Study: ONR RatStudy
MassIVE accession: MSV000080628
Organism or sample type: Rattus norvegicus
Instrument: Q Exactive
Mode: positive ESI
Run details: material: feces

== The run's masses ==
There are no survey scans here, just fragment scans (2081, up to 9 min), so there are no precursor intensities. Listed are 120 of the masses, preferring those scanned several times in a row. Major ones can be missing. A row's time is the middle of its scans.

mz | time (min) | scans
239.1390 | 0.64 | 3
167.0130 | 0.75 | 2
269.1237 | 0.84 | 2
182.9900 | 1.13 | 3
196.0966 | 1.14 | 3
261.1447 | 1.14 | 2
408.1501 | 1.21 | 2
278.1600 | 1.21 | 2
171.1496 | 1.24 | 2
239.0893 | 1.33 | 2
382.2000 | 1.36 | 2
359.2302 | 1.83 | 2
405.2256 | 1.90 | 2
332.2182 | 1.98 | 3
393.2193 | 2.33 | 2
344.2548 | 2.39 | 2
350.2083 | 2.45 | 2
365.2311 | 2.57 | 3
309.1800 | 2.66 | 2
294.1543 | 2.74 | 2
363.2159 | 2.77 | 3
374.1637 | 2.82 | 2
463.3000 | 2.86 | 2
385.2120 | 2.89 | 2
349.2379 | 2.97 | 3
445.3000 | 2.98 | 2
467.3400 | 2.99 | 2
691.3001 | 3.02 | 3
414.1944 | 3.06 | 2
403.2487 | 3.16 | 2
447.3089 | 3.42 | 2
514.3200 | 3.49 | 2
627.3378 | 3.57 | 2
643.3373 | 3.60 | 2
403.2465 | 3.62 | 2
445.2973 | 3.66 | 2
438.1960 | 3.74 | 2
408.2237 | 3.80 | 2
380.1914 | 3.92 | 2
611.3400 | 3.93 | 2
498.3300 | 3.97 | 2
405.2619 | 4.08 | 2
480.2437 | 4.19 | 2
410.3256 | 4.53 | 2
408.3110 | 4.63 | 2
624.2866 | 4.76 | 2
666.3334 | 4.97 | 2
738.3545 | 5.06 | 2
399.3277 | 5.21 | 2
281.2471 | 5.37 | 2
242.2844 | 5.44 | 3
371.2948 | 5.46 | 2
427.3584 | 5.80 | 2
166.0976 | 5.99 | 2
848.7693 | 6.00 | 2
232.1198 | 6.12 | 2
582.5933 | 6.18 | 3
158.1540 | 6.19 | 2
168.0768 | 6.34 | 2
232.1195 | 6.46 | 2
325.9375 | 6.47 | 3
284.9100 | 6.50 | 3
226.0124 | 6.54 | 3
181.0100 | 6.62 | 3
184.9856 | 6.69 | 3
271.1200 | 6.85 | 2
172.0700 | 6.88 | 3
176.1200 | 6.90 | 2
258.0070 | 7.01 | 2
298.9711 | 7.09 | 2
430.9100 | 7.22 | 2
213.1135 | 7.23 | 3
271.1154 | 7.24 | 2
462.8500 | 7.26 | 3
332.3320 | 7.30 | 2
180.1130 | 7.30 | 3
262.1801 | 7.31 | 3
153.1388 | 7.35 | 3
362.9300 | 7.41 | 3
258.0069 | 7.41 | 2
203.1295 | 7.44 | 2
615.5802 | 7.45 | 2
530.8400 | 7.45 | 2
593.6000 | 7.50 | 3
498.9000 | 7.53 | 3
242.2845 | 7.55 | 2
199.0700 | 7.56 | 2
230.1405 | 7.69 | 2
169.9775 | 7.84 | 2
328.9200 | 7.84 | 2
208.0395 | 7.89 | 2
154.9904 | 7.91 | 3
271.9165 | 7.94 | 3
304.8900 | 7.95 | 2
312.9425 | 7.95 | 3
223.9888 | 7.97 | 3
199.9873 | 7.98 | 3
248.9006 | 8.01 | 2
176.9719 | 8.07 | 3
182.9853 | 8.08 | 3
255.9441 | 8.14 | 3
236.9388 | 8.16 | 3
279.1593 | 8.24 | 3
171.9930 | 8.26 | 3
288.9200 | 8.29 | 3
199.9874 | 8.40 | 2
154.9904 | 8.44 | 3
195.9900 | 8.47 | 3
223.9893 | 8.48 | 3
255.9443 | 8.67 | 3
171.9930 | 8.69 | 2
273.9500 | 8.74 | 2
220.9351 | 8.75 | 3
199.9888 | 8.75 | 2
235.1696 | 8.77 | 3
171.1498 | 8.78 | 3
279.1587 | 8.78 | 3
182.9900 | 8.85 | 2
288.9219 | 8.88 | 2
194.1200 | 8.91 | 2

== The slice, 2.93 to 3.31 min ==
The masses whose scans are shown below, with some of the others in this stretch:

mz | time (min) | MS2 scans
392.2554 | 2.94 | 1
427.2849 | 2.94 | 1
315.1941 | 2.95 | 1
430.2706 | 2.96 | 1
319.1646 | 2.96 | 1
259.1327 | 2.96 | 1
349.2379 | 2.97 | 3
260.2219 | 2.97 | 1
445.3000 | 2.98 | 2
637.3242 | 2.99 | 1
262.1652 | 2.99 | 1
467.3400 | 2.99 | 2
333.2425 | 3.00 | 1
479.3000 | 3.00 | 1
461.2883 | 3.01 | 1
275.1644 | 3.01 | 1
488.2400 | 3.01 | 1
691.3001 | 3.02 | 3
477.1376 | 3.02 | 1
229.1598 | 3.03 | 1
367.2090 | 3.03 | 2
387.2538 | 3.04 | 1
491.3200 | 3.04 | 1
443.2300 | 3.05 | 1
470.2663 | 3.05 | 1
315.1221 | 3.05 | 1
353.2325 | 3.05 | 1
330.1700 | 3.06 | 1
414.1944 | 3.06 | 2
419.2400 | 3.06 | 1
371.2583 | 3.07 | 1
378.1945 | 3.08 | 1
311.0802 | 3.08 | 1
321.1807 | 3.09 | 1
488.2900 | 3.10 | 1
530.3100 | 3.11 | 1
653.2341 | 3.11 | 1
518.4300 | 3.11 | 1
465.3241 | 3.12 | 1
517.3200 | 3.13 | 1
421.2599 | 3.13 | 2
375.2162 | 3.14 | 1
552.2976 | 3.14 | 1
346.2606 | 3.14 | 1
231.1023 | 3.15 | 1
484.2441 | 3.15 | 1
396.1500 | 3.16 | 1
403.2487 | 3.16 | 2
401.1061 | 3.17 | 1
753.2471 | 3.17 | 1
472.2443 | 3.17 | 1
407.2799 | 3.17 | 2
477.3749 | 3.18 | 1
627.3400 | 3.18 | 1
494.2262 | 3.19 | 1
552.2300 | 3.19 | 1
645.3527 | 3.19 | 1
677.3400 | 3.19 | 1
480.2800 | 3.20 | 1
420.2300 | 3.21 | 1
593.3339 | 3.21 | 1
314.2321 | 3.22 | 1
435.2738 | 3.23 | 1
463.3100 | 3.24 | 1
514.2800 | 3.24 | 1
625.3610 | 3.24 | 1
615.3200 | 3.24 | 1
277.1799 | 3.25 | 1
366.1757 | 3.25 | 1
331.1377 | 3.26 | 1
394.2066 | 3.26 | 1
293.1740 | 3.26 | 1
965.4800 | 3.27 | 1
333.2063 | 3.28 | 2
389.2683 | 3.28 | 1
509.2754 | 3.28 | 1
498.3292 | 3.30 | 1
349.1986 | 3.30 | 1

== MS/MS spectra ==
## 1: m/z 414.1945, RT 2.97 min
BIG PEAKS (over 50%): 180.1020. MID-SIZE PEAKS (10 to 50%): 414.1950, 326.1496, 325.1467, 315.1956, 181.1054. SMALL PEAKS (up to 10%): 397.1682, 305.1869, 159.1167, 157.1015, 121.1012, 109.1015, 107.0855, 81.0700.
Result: By mass alone: 159.1167 C12H15+, 121.1012 C9H13+, 109.1015 C8H13+, 107.0855 C8H11+, 81.0700 C6H9+.

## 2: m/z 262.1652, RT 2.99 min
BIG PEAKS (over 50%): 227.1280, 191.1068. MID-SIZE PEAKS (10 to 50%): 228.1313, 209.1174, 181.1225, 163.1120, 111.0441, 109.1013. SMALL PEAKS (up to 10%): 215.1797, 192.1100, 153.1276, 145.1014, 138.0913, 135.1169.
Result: Assigned ions: 227.1280 C12H19O4+, 209.1174 C12H17O3+, 191.1068 C12H15O2+, 181.1225 C11H17O2+, 163.1120 C11H15O+, 111.0441 C6H7O2+. Likely formula C12H20O5 ([M+NH4]+, ion C12H24NO5+).

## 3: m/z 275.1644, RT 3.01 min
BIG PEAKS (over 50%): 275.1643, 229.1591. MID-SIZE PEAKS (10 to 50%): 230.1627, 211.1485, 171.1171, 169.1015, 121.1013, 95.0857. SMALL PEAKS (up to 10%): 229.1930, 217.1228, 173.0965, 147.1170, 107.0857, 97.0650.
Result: Assigned product ions: 229.1591 C16H21O+, 211.1485 C16H19+, 171.1171 C13H15+, 95.0857 C7H11+. Composition C17H23O3+; not identified further.

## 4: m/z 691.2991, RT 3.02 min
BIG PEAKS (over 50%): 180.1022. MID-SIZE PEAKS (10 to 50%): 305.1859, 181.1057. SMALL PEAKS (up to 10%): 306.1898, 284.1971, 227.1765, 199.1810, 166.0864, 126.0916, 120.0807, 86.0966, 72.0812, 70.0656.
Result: By mass alone: 86.0966 C5H12N+. Ranked ion formulas (unconfirmed): C37H47N4O5S2+ 0.26.

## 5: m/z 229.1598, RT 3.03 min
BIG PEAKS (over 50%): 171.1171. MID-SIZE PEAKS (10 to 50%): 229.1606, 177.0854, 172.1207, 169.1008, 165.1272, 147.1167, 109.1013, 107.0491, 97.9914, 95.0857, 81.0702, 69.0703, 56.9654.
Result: Peaks explained: 171.1171 C13H15+, 169.1008 C13H13+, 69.0703 C5H9+. Tentative composition C16H21O+. May be an in-source fragment.

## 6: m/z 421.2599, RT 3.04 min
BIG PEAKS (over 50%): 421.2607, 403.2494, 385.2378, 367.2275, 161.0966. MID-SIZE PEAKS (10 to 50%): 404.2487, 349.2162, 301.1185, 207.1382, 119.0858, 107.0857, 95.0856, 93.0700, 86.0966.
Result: Mass differences fit H2O to 403.2494, 2 H2O to 385.2378, 3 H2O to 367.2275. By mass alone: 119.0858 C9H11+, 107.0857 C8H11+, 95.0856 C7H11+, 93.0700 C7H9+, 86.0966 C5H12N+. Often a marker: 86.0966 (leucine or isoleucine immonium); isomers are possible. Ranked ion formulas (unconfirmed): C25H33N4O2+ 0.35.

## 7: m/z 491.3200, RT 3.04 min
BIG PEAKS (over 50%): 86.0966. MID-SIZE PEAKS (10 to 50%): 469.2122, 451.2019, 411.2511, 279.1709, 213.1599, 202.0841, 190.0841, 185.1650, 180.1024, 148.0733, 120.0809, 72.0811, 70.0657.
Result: Tentative composition C26H43N4O5+. A better scan would help confirm this.

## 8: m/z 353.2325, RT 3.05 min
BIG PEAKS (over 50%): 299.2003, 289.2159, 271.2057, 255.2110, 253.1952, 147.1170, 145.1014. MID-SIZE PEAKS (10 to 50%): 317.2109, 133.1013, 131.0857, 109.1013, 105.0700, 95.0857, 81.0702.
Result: Fragments: 299.2003 C20H27O2+, 289.2159 C19H29O2+, 271.2057 C19H27O+, 253.1952 C19H25+, 147.1170 C11H15+, 145.1014 C11H13+. Composition C20H33O5+; not identified further.

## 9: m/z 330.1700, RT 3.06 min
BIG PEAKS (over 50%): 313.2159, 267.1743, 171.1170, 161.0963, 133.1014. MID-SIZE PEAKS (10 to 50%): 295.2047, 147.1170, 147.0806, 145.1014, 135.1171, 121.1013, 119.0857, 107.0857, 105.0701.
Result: Fragments: 171.1170 C13H15+, 161.0963 C11H13O+, 147.0806 C10H11O+, 133.1014 C10H13+, 107.0857 C8H11+, 105.0701 C8H9+. Tentative composition C19H24NO4+.

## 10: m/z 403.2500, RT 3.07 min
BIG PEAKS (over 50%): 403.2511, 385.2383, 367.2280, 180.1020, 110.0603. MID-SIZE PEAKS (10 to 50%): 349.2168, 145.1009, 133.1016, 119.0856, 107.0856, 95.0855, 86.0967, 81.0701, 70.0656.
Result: Mass differences fit H2O to 385.2383, 2 H2O to 367.2280, 3 H2O to 349.2168. By mass alone: 133.1016 C10H13+, 119.0856 C9H11+, 107.0856 C8H11+, 95.0855 C7H11+, 70.0656 C4H8N+. Often a marker: 70.0656 (proline immonium); isomers are possible.

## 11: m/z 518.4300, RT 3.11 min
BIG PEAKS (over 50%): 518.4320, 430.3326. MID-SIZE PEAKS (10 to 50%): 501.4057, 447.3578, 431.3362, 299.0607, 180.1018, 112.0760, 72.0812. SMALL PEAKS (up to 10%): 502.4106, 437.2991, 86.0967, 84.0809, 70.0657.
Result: Peaks explained: 501.4057 C31H53N2O3+, 447.3578 C27H47N2O3+, 430.3326 C27H44NO3+, 180.1018 C10H14NO2+, 112.0760 C6H10NO+, 72.0812 C4H10N+. Likely formula C31H55N3O3 ([M+H]+, ion C31H56N3O3+).

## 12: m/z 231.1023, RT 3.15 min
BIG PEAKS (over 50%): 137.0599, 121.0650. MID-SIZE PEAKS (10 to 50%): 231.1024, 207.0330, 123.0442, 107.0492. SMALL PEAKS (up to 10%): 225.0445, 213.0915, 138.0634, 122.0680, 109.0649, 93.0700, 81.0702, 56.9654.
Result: Neutral losses: H2O (water) to 213.0915. Marker ions: 107.0492 hydroxybenzyl. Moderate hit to Dihydroresveratrol, Oc1ccc(CCc2cc(O)cc(O)c2)cc1; C14H14O3 as [M+H]+. The formula is firmer than the structure.

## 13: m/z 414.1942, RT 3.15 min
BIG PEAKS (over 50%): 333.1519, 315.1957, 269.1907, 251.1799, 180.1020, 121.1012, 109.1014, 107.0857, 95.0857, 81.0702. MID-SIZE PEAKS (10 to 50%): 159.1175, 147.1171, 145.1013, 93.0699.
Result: Ranked ion formulas (unconfirmed): C20H32NO6S+ 0.50. Under C20H32NO6S+: assigned product ions: 269.1907 C19H25O+, 109.1014 C8H13+, 81.0702 C6H9+.

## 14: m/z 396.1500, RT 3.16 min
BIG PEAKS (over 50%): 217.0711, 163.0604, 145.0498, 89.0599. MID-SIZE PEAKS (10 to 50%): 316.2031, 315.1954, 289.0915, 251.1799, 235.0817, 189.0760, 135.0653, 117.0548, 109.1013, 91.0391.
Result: Assigned product ions: 217.0711 C9H13O6+, 189.0760 C8H13O5+, 163.0604 C6H11O5+, 145.0498 C6H9O4+, 117.0548 C5H9O3+, 89.0599 C4H9O2+. Tentatively CC(O)C(=O)OC(C)C(=O)OC(C)C(=O)OC(C)C(=O)OC(C)C(=O)O (C15H22O11, [M+NH4]+).
Structure candidates for C15H22O11 [M+NH4]+, most likely first:
  59% CC(O)C(=O)OC(C)C(=O)OC(C)C(=O)OC(C)C(=O)OC(C)C(=O)O
  41% other

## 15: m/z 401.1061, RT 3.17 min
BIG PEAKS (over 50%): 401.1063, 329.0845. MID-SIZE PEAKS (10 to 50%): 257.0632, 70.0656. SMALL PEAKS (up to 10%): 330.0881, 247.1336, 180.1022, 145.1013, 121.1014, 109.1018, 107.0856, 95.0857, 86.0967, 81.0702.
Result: Elutes with scan 14, and the two masses fit one molecule, C15H22O11, as [M+NH4]+ there and [M+Na]+ here. Without that clue: By mass alone: 86.0967 C5H12N+, 70.0656 C4H8N+. Often a marker: 70.0656 (proline immonium); isomers are possible.

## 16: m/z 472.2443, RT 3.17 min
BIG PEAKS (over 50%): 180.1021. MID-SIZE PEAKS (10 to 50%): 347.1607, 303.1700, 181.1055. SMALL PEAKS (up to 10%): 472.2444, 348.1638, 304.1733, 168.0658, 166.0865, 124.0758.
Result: Tentative composition C25H34N3O6+. This ion alone may not settle the call.

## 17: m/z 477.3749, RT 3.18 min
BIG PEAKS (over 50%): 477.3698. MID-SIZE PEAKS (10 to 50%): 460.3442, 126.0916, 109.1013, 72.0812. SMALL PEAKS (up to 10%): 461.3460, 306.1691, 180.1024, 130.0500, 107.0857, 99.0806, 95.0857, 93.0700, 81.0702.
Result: By mass alone: 130.0500 C5H8NO3+, 109.1013 C8H13+, 95.0857 C7H11+, 81.0702 C6H9+, 72.0812 C4H10N+.

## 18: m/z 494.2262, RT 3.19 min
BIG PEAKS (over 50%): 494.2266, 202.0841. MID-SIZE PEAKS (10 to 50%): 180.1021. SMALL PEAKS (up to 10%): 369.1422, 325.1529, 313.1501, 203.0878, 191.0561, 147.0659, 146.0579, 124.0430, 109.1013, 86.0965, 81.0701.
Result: By mass alone: 109.1013 C8H13+, 81.0701 C6H9+.

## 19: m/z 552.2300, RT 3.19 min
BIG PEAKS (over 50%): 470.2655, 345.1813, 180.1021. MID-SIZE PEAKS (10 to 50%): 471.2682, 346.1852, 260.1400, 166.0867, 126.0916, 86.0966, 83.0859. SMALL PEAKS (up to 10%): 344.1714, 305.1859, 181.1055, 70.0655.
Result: By mass alone: 86.0966 C5H12N+, 83.0859 C6H11+, 70.0655 C4H8N+.

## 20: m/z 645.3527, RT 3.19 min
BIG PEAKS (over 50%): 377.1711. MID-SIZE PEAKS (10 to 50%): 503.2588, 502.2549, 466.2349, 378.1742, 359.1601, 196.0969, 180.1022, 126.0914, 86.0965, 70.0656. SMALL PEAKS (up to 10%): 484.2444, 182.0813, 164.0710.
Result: Fragment formulas: 502.2549 C26H36N3O7+, 466.2349 C26H32N3O5+, 377.1711 C19H25N2O6+, 196.0969 C10H14NO3+, 180.1022 C10H14NO2+, 86.0965 C5H12N+. Likely formula C33H48N4O9 ([M+H]+, ion C33H49N4O9+).

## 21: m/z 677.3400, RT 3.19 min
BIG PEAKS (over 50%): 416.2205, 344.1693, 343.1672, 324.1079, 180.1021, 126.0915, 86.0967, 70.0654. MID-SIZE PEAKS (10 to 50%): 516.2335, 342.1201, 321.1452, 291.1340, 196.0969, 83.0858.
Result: By mass alone: 86.0967 C5H12N+, 83.0858 C6H11+, 70.0654 C4H8N+. Often a marker: 86.0967 (leucine or isoleucine immonium), 70.0654 (proline immonium); isomers are possible.

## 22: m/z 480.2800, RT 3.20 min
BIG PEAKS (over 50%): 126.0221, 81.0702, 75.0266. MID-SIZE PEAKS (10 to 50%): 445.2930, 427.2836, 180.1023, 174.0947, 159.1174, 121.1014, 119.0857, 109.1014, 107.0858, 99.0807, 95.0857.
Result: Assigned product ions: 126.0221 C2H8NO3S+, 99.0807 C6H11O+, 81.0702 C6H9+, 75.0266 C3H7S+. Tentative composition C26H42NO5S+.

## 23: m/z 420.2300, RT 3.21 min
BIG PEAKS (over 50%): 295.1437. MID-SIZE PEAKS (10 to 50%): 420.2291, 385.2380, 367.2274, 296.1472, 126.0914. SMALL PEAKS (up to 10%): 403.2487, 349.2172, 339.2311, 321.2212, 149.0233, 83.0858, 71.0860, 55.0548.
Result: Fragments: 295.1437 C18H19N2O2+, 126.0914 C7H12NO+. Tentative composition C25H30N3O3+.

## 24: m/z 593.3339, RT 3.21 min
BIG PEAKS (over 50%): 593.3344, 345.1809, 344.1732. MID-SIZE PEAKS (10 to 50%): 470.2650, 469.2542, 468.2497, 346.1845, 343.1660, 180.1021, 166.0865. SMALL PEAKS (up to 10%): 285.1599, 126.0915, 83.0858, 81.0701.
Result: Fragments: 468.2497 C26H34N3O5+, 345.1809 C19H25N2O4+, 166.0865 C9H12NO2+. Tentatively Urobilinogen, CCC1=C(C)C(Cc2[nH]c(Cc3[nH]c(CC4NC(=O)C(C)=C4CC)c(C)c3CCC(=O)O)c(CCC(=O)O)c2C)NC1=O (C33H44N4O6, [M+H]+).
Structure candidates for C33H44N4O6 [M+H]+, most likely first:
  53% Urobilinogen, CCC1=C(C)C(Cc2[nH]c(Cc3[nH]c(CC4NC(=O)C(C)=C4CC)c(C)c3CCC(=O)O)c(CCC(=O)O)c2C)NC1=O
  47% other

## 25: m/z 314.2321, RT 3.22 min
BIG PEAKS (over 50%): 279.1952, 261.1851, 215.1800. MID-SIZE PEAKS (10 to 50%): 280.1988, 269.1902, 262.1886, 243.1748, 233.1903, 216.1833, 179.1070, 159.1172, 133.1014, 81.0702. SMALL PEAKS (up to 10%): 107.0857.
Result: Composition C17H32NO4+; not identified further.

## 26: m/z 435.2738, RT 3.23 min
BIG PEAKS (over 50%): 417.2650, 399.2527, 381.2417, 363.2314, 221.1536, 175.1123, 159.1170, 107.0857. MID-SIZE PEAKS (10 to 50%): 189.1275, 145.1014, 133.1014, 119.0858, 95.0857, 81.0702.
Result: Assigned product ions: 417.2650 C25H37O5+, 399.2527 C25H35O4+, 381.2417 C25H33O3+. Composition C25H39O6+; not identified further.

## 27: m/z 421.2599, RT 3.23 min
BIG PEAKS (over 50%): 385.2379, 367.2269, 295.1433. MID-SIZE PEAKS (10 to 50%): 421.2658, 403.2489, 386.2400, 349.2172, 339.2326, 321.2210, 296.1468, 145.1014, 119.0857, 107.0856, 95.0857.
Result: Mass differences fit H2O to 403.2489, 2 H2O to 385.2379, 3 H2O to 367.2269. Likely formula C24H36O6 ([M+H]+, ion C24H37O6+). A better scan would help confirm this.

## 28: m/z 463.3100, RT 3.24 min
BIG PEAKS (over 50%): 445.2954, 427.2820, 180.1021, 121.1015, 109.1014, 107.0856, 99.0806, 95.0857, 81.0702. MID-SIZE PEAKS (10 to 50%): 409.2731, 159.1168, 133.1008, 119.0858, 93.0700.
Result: By mass alone: 121.1015 C9H13+, 109.1014 C8H13+, 107.0856 C8H11+, 95.0857 C7H11+, 81.0702 C6H9+.

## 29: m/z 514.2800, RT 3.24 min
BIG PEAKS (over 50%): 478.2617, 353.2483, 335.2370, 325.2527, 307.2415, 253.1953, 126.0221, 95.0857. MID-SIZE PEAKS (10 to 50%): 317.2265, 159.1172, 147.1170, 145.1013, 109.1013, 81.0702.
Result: Fragment formulas: 335.2370 C24H31O+, 307.2415 C23H31+. Likely formula C26H43NO7S ([M+H]+, ion C26H44NO7S+).
Structure candidates for C26H43NO7S [M+H]+, most likely first:
  20% CC(=CCC(=O)NCCS(=O)(=O)O)C1CCC2C3C(O)C(O)C4CC(O)CCC4(C)C3CCC12C (in silico)
  3% CC(C=CC(=O)NCCS(=O)(=O)O)C1CCC2C3C(O)CC4CC(O)CCC4(C)C3CC(O)C12C (in silico)
  77% other

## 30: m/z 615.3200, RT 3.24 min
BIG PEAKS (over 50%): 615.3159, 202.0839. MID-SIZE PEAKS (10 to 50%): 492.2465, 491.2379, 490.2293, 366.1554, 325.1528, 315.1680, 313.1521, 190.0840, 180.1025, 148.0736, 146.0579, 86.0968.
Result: Comes out with scan 24, and together they fit one molecule, C33H44N4O6, as [M+H]+ there and [M+Na]+ here. Assigned product ions: 202.0839 C10H13NNaO2+, 190.0840 C9H13NNaO2+, 180.1025 C10H14NO2+, 148.0736 C7H11NNaO+. Tentatively Urobilinogen, CCC1=C(C)C(Cc2[nH]c(Cc3[nH]c(CC4NC(=O)C(C)=C4CC)c(C)c3CCC(=O)O)c(CCC(=O)O)c2C)NC1=O (C33H44N4O6, [M+Na]+).
Structure candidates for C33H44N4O6 [M+Na]+, most likely first:
  63% Urobilinogen, CCC1=C(C)C(Cc2[nH]c(Cc3[nH]c(CC4NC(=O)C(C)=C4CC)c(C)c3CCC(=O)O)c(CCC(=O)O)c2C)NC1=O
  4% CCC1=C(C)C(Cc2[nH]c(Cc3[nH]c(CC4NC(=O)C(CC)=C4C)c(C)c3CCC(=O)O)c(CCC(=O)O)c2C)NC1=O
  33% other

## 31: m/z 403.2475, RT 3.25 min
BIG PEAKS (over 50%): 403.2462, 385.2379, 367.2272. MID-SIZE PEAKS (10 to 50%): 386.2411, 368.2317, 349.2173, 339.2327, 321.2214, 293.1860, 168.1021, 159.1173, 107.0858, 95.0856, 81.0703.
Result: Elutes with scan 27, and together they fit one molecule, C24H36O6, as [M+H]+ there and [M+H-H2O]+ here. That would make the ion C24H35O5+.
Structure candidates for C24H34O5 [M+H]+, most likely first:
  28% Dehydrocholic acid, CC(CCC(=O)O)C1CCC2C3C(=O)CC4CC(=O)CCC4(C)C3CC(=O)C12C
  9% CC(CCC(=O)O)C1CCC2C3CC(=O)C4CC(=O)CCC4(C)C3CC(=O)C12C
  9% 3,12,15-Trioxo-5beta-cholan-24-oic Acid, CC(CCC(=O)O)C1CC(=O)C2C3CCC4CC(=O)CCC4(C)C3CC(=O)C12C
  4% CC12CCC(O)(C=O)CC1CCC1C2CCC2(C)C(C3=CC(=O)OC3)CCC12O
  50% other

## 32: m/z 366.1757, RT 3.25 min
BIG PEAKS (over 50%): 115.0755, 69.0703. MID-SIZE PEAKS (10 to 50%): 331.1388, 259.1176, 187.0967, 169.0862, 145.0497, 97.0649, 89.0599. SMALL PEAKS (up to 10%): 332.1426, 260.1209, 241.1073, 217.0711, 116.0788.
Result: Fragment formulas: 187.0967 C9H15O4+, 115.0755 C6H11O2+, 97.0649 C6H9O+, 69.0703 C5H9+. Likely formula C15H24O9 ([M+NH4]+, ion C15H28NO9+).

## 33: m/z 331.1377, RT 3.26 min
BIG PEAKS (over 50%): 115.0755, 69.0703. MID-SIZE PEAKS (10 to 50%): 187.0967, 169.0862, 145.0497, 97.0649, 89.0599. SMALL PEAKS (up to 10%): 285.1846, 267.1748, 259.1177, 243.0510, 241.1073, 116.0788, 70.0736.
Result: Elutes with scan 32, and together they fit one molecule, C15H24O9, as [M+NH4]+ there and [M+H-H2O]+ here. Without that clue: Mass differences fit C6H10O5 to 169.0862. By mass alone: 89.0599 C4H9O2+, 69.0703 C5H9+. Ranked ion formulas (unconfirmed): C15H23O8+ 0.33.

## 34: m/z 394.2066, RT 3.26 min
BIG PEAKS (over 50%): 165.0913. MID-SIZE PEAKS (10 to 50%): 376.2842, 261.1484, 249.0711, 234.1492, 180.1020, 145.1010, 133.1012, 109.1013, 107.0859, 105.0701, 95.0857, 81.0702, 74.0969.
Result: By mass alone: 109.1013 C8H13+, 107.0859 C8H11+, 95.0857 C7H11+, 81.0702 C6H9+, 74.0969 C4H12N+. Ranked ion formulas (unconfirmed): C17H32NO9+ 0.50.

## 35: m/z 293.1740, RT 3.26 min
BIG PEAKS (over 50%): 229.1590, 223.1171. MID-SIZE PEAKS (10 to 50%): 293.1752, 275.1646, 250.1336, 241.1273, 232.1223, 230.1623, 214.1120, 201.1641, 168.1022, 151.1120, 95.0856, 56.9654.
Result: Mass differences fit H2O to 275.1646, CH2O2 + H2O to 229.1590. Composition C17H25O4+; not identified further. A better scan would help confirm this. Some main peaks are unassigned, so the spectrum may be mixed.

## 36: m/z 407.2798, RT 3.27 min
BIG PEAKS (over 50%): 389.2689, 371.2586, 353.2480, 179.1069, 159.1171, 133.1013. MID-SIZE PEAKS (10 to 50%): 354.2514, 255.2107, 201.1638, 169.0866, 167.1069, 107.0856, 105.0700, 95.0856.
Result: Assigned product ions: 389.2689 C24H37O4+, 371.2586 C24H35O3+, 353.2480 C24H33O2+, 179.1069 C11H15O2+. Likely formula C24H38O5 ([M+H]+, ion C24H39O5+).

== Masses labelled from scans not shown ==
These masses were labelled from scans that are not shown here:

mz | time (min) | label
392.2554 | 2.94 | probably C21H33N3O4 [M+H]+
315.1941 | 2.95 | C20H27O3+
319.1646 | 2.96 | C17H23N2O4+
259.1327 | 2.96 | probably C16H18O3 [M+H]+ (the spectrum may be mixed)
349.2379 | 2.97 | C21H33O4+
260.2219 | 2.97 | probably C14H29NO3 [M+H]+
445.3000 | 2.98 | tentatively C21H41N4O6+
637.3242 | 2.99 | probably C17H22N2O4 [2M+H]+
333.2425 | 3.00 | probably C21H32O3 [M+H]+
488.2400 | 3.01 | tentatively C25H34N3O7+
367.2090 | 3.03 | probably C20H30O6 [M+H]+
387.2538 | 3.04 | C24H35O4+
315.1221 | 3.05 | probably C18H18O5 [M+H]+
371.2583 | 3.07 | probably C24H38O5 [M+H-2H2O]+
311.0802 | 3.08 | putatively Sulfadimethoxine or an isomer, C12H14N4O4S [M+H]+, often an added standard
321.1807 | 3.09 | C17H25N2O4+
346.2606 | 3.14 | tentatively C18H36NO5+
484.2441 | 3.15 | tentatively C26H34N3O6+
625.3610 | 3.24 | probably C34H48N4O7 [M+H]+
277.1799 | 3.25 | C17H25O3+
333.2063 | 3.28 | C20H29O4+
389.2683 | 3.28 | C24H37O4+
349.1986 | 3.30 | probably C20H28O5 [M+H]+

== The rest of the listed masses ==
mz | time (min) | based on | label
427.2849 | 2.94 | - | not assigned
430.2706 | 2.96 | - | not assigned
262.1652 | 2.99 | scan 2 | probably C12H20O5 [M+NH4]+
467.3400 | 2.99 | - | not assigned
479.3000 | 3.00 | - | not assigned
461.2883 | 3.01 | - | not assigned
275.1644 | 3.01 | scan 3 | C17H23O3+
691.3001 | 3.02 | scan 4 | not assigned
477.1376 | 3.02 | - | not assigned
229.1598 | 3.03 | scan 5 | tentatively C16H21O+
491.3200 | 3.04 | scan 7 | tentatively C26H43N4O5+
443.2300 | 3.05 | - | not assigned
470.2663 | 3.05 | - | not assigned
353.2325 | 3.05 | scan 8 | C20H33O5+
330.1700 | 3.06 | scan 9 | tentatively C19H24NO4+
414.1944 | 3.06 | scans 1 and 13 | not assigned
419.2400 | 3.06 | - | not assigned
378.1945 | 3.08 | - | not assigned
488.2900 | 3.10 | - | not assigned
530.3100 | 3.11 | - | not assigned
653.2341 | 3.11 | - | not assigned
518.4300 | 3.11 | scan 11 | probably C31H55N3O3 [M+H]+
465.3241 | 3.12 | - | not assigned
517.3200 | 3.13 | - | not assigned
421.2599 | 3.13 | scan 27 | probably C24H36O6 [M+H]+
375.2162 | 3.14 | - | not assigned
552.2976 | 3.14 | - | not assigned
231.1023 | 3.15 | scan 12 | tentatively Dihydroresveratrol or an isomer, C14H14O3 [M+H]+
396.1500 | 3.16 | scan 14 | tentatively CC(O)C(=O)OC(C)C(=O)OC(C)C(=O)OC(C)C(=O)OC(C)C(=O)O, C15H22O11 [M+NH4]+, usually a lab contaminant
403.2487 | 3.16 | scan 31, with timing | probably [M+H-H2O]+ of the molecule that gives 421.2599 (C24H36O6)
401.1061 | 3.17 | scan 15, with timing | probably [M+Na]+ of the molecule that gives 396.1500 (C15H22O11), usually a lab contaminant
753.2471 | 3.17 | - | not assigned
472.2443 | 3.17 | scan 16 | tentatively C25H34N3O6+
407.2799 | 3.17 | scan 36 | probably C24H38O5 [M+H]+
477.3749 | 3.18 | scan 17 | not assigned
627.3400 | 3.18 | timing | probably [M+H-H2O]+ of the molecule that gives 645.3527 (C33H48N4O9)
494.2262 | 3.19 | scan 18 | not assigned
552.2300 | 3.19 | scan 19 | not assigned
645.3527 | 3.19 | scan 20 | probably C33H48N4O9 [M+H]+
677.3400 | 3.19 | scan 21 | not assigned
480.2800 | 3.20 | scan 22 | tentatively C26H42NO5S+
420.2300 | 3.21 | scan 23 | tentatively C25H30N3O3+
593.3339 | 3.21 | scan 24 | tentatively Urobilinogen, C33H44N4O6 [M+H]+
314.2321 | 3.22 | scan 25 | C17H32NO4+
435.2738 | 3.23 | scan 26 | C25H39O6+
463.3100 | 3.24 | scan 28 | not assigned
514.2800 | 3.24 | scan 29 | probably C26H43NO7S [M+H]+
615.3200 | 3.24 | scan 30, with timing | probably [M+Na]+ of the molecule that gives 593.3339 (tentatively Urobilinogen)
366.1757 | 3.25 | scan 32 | probably C15H24O9 [M+NH4]+
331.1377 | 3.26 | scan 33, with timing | probably [M+H-H2O]+ of the molecule that gives 366.1757 (C15H24O9)
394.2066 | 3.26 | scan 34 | not assigned
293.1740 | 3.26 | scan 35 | probably C17H25O4+ (the spectrum may be mixed)
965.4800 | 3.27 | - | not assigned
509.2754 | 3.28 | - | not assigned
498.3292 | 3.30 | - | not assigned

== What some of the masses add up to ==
- At 3.13 min, 2 masses probably come from one molecule, C24H36O6: 421.2599 [M+H]+ and 403.2487 [M+H-H2O]+.
- At 3.16 min, 2 masses probably come from one molecule, tentatively CC(O)C(=O)OC(C)C(=O)OC(C)C(=O)OC(C)C(=O)OC(C)C(=O)O (C15H22O11), usually a lab contaminant: 396.1500 [M+NH4]+ and 401.1061 [M+Na]+.
- At 3.19 min, 2 masses probably come from one molecule, C33H48N4O9: 645.3527 [M+H]+ and 627.3400 [M+H-H2O]+.
- At 3.21 min, 2 masses probably come from one molecule, tentatively Urobilinogen (C33H44N4O6): 593.3339 [M+H]+ and 615.3200 [M+Na]+.
- At 3.25 min, 2 masses probably come from one molecule, C15H24O9: 366.1757 [M+NH4]+ and 331.1377 [M+H-H2O]+.